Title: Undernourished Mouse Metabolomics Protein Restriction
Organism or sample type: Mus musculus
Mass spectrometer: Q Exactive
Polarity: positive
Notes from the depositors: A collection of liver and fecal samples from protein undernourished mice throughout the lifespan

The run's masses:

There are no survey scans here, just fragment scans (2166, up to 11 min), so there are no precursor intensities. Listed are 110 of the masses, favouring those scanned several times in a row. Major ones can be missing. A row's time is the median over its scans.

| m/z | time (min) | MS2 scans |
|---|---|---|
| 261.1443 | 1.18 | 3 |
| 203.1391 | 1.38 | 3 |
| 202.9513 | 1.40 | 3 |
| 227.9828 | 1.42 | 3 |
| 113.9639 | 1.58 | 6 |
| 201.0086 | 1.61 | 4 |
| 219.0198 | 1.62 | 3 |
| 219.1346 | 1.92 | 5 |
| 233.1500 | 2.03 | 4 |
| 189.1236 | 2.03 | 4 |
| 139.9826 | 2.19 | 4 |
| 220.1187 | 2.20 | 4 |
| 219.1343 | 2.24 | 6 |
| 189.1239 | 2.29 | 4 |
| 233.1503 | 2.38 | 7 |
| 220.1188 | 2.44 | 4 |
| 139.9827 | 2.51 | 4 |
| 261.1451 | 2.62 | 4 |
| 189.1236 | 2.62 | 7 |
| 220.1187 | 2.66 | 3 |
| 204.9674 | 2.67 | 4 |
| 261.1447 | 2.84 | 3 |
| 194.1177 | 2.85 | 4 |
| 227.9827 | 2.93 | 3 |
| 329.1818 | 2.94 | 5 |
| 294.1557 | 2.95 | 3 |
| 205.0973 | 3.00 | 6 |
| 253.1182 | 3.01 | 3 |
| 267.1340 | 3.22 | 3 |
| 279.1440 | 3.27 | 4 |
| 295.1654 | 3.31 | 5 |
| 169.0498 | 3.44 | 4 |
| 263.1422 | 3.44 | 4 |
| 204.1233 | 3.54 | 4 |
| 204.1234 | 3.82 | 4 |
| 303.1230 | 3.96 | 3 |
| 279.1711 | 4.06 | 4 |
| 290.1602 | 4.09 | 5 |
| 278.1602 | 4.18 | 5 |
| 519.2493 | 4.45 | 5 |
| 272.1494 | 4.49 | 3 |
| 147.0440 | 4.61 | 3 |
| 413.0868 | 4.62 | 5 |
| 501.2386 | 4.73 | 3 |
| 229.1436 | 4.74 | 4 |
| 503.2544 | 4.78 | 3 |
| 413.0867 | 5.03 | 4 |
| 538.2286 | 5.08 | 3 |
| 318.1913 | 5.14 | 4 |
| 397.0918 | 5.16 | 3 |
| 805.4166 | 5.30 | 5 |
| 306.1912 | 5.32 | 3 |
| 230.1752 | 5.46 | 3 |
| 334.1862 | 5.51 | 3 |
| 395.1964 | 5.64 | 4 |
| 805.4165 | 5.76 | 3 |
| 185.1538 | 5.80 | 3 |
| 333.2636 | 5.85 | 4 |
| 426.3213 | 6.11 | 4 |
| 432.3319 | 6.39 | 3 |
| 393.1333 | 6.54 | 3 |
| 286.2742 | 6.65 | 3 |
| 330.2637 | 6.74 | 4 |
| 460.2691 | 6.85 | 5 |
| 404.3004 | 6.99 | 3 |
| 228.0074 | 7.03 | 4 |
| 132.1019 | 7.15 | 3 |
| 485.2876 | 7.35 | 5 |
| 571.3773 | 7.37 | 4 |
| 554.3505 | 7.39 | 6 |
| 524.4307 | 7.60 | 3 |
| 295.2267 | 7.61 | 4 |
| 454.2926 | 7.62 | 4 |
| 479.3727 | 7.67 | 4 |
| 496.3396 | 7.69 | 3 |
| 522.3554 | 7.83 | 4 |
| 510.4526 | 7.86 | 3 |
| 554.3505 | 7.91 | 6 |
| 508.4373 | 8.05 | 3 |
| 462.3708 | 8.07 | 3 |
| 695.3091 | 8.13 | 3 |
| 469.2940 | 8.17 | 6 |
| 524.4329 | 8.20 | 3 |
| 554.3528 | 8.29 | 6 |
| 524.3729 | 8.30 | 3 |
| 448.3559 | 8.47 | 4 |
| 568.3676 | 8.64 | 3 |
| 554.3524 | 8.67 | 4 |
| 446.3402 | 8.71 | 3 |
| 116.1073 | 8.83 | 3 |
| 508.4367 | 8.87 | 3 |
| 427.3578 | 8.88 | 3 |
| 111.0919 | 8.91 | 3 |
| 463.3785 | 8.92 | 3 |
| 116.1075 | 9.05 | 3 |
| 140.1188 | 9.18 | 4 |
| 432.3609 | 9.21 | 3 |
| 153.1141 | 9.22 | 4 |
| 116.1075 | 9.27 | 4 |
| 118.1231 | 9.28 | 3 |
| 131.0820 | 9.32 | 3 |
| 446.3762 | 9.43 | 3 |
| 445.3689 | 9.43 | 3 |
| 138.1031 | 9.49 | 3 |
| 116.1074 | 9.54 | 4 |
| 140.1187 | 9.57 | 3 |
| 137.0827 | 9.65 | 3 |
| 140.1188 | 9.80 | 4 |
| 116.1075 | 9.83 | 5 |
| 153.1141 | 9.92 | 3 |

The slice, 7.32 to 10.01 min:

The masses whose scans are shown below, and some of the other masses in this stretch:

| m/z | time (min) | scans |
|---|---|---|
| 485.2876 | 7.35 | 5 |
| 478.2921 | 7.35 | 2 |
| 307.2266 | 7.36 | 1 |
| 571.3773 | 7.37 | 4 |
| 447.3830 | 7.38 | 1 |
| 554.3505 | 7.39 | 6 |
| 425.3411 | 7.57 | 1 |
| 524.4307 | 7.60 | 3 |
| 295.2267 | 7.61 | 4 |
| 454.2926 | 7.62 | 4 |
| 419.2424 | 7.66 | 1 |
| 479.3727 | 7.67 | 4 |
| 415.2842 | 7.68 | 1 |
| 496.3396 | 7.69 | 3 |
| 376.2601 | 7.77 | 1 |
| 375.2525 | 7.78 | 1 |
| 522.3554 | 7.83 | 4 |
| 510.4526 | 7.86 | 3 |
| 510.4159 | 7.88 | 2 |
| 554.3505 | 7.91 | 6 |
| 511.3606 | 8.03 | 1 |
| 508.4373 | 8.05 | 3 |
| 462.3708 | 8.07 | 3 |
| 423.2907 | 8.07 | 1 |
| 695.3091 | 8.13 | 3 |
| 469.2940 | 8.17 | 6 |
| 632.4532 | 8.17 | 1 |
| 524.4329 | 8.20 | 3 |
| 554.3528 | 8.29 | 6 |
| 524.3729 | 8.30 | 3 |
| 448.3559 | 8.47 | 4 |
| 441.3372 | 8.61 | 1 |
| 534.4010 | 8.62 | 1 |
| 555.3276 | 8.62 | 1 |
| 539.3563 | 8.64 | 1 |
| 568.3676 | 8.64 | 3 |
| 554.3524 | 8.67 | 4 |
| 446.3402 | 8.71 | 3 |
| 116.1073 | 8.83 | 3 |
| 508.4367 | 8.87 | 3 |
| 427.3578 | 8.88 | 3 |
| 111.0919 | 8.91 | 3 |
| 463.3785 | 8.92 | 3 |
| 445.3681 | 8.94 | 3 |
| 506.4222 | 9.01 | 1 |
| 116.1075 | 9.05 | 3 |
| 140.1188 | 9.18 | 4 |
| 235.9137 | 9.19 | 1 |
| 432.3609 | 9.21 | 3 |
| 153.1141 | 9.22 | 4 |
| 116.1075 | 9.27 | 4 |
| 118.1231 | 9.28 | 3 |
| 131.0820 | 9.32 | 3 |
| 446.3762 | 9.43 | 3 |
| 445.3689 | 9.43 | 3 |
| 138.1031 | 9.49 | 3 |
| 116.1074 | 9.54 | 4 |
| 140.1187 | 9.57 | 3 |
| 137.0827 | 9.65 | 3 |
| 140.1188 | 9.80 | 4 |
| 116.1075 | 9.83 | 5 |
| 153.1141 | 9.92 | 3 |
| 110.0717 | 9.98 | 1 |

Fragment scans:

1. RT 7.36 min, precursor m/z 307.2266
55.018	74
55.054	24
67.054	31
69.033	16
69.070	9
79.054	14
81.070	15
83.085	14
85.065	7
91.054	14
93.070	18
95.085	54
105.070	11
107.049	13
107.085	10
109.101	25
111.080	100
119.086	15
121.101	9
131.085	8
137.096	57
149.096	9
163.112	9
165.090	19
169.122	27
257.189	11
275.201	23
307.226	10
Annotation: Fragments: 137.096 C9H13O+, 111.080 C7H11O+, 95.085 C7H11+, 55.018 C3H3O+. Composition C19H31O3+; not identified further. Estimated probability 1.00.
Structure candidates for C19H30O3 [M+H]+, most likely first:
  15% methyl (E)-9-[(1E,3Z,6Z)-nona-1,3,6-trienoxy]non-8-enoate, CCC=CCC=CC=COC=CCCCCCCC(=O)OC
  4% CCC1=C(C=CCCCCCCCCC(=O)OC)CCC1=O
  81% something else

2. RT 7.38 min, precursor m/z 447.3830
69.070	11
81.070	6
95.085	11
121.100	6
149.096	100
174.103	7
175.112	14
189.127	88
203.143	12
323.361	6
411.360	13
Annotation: Assigned product ions: 189.127 C13H17O+, 175.112 C12H15O+, 149.096 C10H13O+. Ion C29H51O3+, likely [M+H]+ of C29H50O3; structure open. Estimated probability 0.85.

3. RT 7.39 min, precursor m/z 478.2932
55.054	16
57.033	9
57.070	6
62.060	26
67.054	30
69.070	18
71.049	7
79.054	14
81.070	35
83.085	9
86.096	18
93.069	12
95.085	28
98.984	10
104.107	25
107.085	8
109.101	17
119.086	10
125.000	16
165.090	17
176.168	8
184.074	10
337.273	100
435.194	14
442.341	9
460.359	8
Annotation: Neutral losses: C2H8NO4P to 337.273. Fragment formulas: 337.273 C21H37O3+, 81.070 C6H9+. Tentative composition C23H45NO7P+. Estimated probability 0.75.

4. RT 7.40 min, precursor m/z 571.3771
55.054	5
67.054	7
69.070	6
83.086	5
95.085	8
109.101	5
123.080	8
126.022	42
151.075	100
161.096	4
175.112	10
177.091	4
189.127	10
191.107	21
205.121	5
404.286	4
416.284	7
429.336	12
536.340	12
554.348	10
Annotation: Fragments: 191.107 C12H15O2+, 151.075 C9H11O2+, 126.022 C2H8NO3S+. Ion C30H55N2O6S+, likely [M+NH4]+ of C30H51NO6S; structure open. Estimated probability 0.99. Class: Prenol lipids.
Structure candidates for C30H51NO6S [M+NH4]+, most likely first:
  20% Cc1c(O)cc2c(c1C)OC(C)(CCCC(C)CCCC(C)CCCC(C)C(=O)NCCS(=O)(=O)O)CC2 (in silico)
  80% something else

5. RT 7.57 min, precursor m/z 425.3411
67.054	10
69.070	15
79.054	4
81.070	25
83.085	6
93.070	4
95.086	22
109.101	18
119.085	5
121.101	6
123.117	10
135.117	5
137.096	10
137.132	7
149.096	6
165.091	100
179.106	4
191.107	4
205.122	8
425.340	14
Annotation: Fragment formulas: 165.091 C10H13O2+, 109.101 C8H13+, 95.086 C7H11+, 81.070 C6H9+. Ion C29H45O2+, likely [M+H]+ of C29H44O2; structure open. Estimated probability 0.93. Class: Prenol lipids.
Structure candidates for C29H44O2 [M+H]+, most likely first:
  53% alpha-Tocotrienol, CC(C)=CCCC(C)=CCCC(C)=CCCC1(C)CCc2c(C)c(O)c(C)c(C)c2O1
  3% C=CC(=C(C)CCC=C(C)CCCC(C)C)C1(C)CCc2c(C)c(O)c(C)c(C)c2O1
  44% something else

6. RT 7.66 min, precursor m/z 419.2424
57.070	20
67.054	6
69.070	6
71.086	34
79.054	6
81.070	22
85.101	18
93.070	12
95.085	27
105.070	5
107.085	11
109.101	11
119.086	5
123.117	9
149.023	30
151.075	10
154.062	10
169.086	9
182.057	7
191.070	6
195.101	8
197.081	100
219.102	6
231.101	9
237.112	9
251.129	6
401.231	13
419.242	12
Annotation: Assigned product ions: 197.081 C10H13O4+, 149.023 C8H5O3+, 71.086 C5H11+. Tentative composition C24H35O6+. Estimated probability 0.71.

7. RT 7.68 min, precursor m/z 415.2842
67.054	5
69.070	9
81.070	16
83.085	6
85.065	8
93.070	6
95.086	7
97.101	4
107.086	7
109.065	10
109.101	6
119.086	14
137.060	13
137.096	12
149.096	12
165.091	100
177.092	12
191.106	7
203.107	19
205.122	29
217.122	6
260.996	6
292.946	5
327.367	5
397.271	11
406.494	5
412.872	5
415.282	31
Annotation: Assigned ions: 205.122 C13H17O2+, 203.107 C13H15O2+, 165.091 C10H13O2+, 137.060 C8H9O2+, 119.086 C9H11+, 81.070 C6H9+. Composition C26H39O4+; not identified further. Estimated probability 1.00.

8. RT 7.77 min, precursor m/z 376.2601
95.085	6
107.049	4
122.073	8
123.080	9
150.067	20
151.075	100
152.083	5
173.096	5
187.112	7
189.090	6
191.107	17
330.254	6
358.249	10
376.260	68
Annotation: Assigned product ions: 191.107 C12H15O2+, 151.075 C9H11O2+. Ion C21H34N3O3+, likely [M+H]+ of C21H33N3O3; structure open. Estimated probability 0.71.

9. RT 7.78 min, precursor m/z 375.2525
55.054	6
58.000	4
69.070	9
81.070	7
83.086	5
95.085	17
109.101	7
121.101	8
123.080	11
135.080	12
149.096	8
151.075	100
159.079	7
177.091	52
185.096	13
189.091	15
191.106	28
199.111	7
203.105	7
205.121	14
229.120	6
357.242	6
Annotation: Assigned ions: 191.106 C12H15O2+, 177.091 C11H13O2+, 151.075 C9H11O2+, 95.085 C7H11+. Composition C23H35O4+; not identified further. Estimated probability 1.00.

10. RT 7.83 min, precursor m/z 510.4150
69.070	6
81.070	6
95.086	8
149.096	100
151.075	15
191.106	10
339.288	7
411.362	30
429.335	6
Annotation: Tentative composition C30H56NO5+. This ion alone may not settle the call. Estimated probability 0.57.

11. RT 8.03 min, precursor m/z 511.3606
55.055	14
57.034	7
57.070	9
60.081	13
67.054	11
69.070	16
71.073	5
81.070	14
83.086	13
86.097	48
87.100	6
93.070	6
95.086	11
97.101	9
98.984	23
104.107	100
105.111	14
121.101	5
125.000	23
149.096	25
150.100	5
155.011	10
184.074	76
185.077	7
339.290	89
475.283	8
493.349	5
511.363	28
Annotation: Low-mass fragments fit 149.096 C10H13O+, 104.107 C5H14NO+, 86.097 C5H12N+, 69.070 C5H9+, 55.055 C4H7+.

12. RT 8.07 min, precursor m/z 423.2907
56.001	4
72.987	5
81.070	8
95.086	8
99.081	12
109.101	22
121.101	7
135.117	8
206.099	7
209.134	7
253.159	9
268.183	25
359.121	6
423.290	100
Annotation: Tentative composition C28H39O3+. This scan alone may not settle the call. Estimated probability 0.87.

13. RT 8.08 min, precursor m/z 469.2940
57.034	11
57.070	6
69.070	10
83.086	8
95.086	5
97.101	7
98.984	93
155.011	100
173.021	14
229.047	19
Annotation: Lipid LPG O-16:1 (C22H45O8P, [M+H]+); chains and positions are not fixed. Estimated probability 0.93.

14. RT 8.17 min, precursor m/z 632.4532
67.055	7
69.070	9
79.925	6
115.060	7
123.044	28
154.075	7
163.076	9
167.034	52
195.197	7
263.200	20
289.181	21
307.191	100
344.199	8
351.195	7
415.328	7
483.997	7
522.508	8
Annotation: Low-mass fragments fit 123.044 C7H7O2+, 69.070 C5H9+.

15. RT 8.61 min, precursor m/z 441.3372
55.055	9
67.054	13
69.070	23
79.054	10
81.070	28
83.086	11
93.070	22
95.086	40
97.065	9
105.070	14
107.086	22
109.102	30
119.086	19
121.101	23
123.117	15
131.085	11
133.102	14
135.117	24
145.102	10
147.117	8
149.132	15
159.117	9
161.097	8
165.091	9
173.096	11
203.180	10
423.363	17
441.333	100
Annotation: Fragments: 109.102 C8H13+, 95.086 C7H11+. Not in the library, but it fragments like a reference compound (C=C(C)C1CCC2(COC(C)=O)CCC3(C)C(CCC4C5(C)CCC(=O)C(C)(C)C5CCC43C)C12) offset by -42.0470 = -C3H6. Formula C29H44O3, [M+H]+. The formula is firmer than the structure.

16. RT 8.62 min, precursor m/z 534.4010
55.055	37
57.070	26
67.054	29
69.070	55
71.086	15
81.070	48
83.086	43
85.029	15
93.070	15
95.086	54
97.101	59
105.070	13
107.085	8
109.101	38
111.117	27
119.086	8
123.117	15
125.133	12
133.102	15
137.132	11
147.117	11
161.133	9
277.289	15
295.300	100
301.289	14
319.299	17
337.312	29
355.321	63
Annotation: Ranked ion formulas (unconfirmed): C28H56NO8+, score 0.78. Under C28H56NO8+: fragments: 355.321 C22H43O3+, 295.300 C20H39O+.

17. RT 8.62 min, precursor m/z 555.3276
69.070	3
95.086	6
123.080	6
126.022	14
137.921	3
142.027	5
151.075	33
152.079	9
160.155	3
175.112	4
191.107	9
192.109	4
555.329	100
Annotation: Low-mass fragments fit 160.155 C6H18N5+, 123.080 C8H11O+, 95.086 C7H11+, 69.070 C5H9+.

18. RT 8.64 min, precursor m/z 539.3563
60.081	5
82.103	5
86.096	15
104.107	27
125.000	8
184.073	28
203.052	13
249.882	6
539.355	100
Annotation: Low-mass fragments fit 104.107 C5H14NO+, 86.096 C5H12N+, 60.081 C3H10N+.

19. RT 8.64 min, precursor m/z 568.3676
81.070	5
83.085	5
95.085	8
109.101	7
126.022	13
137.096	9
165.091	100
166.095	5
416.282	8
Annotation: Fragments: 416.282 C22H42NO4S+, 165.091 C10H13O2+, 137.096 C9H13O+, 126.022 C2H8NO3S+, 109.101 C8H13+, 95.085 C7H11+. Ion C31H54NO6S+, likely [M+H]+ of C31H53NO6S; structure open. Estimated probability 0.94. Class: Prenol lipids.
Structure candidates for C31H53NO6S [M+H]+, most likely first:
  19% Cc1c(C)c2c(c(C)c1O)CCC(C)(CCCC(C)CCCC(C)CCCC(C)C(=O)NCCS(=O)(=O)O)O2 (in silico)
  81% something else

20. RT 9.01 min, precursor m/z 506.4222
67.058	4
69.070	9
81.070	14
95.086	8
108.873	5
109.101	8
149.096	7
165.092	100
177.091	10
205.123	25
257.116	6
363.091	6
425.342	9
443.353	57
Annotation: Assigned ions: 443.353 C29H47O3+, 205.123 C13H17O2+, 165.092 C10H13O2+. Tentative composition C31H56NO4+. Estimated probability 0.62.
Structure candidates for C31H52O4 [M+NH4]+, most likely first:
  16% CCOC(=O)C(C)CCCC(C)CCCC(C)CCCC1(C)CCc2c(C)c(O)c(C)c(C)c2O1 (in silico)
  84% something else

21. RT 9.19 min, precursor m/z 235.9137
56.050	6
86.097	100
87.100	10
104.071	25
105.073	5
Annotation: Unassigned.

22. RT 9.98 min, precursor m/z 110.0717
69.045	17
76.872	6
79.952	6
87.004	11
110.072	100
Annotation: Tentative composition C5H8N3+.

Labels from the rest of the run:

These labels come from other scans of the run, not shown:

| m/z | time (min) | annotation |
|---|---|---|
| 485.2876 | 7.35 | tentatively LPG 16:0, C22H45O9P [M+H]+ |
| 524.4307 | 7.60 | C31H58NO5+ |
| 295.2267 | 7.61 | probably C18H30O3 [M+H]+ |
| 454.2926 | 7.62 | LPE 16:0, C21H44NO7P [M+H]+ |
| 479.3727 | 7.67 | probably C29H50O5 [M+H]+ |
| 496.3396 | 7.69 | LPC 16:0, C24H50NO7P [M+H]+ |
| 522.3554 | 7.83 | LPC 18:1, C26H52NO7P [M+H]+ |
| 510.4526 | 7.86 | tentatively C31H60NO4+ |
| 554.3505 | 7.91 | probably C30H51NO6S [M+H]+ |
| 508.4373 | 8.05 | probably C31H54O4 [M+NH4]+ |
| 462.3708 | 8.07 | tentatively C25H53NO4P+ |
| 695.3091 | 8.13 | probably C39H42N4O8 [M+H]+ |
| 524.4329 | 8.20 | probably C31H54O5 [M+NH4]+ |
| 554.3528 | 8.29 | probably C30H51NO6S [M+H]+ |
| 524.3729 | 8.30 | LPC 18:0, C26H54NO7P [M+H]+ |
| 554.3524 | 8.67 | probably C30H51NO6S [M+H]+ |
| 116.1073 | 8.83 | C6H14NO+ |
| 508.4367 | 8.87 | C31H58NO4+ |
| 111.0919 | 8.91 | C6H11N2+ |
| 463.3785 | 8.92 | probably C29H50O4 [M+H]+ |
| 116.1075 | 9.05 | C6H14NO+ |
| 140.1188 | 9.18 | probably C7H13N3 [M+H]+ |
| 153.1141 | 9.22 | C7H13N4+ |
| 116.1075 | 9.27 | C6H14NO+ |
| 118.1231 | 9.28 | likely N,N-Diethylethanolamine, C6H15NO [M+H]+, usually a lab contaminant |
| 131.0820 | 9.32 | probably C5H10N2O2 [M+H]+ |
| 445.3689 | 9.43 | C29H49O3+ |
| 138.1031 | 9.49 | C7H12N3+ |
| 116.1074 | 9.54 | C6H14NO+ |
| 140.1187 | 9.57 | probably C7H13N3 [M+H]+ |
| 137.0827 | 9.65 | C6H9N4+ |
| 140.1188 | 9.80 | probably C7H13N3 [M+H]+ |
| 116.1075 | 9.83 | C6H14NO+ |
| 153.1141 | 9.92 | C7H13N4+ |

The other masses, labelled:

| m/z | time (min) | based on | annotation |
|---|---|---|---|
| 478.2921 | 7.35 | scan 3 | tentatively C23H45NO7P+ |
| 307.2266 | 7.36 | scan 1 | C19H31O3+ |
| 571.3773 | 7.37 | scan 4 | probably C30H51NO6S [M+NH4]+ |
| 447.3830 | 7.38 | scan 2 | probably C29H50O3 [M+H]+ |
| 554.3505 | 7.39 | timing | probably [M+H]+ of the molecule that gives 571.3773 (C30H51NO6S) |
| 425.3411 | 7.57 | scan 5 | probably C29H44O2 [M+H]+ |
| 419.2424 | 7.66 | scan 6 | tentatively C24H35O6+ |
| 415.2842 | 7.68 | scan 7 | C26H39O4+ |
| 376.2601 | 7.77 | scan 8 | probably C21H33N3O3 [M+H]+ |
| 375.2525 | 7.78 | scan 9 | C23H35O4+ |
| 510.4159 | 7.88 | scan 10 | tentatively C30H56NO5+ |
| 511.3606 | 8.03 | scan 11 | unassigned |
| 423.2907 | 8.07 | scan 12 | tentatively C28H39O3+ |
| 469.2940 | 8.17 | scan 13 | LPG O-16:1, C22H45O8P [M+H]+ |
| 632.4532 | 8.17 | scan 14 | unassigned |
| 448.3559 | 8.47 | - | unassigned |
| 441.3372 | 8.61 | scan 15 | probably C29H44O3 [M+H]+ |
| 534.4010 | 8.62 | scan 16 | unassigned |
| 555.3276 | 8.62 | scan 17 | unassigned |
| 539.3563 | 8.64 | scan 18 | unassigned |
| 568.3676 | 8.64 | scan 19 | probably C31H53NO6S [M+H]+ |
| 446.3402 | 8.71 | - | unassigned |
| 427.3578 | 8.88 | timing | probably [M+H-2H2O]+ of the molecule that gives 463.3785 (C29H50O4) |
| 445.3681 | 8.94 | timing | probably [M+H-H2O]+ of the molecule that gives 463.3785 (C29H50O4) |
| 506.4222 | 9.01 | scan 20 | tentatively C31H56NO4+ |
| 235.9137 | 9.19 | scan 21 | unassigned |
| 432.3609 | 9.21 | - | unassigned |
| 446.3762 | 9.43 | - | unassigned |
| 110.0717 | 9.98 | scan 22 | tentatively C5H8N3+ |

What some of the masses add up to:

- At 7.37 min, 2 masses probably come from one molecule, C30H51NO6S: 571.3773 [M+NH4]+ and 554.3505 [M+H]+.
- At 8.92 min, 3 masses probably come from one molecule, C29H50O4: 463.3785 [M+H]+, 445.3681 [M+H-H2O]+ and 427.3578 [M+H-2H2O]+.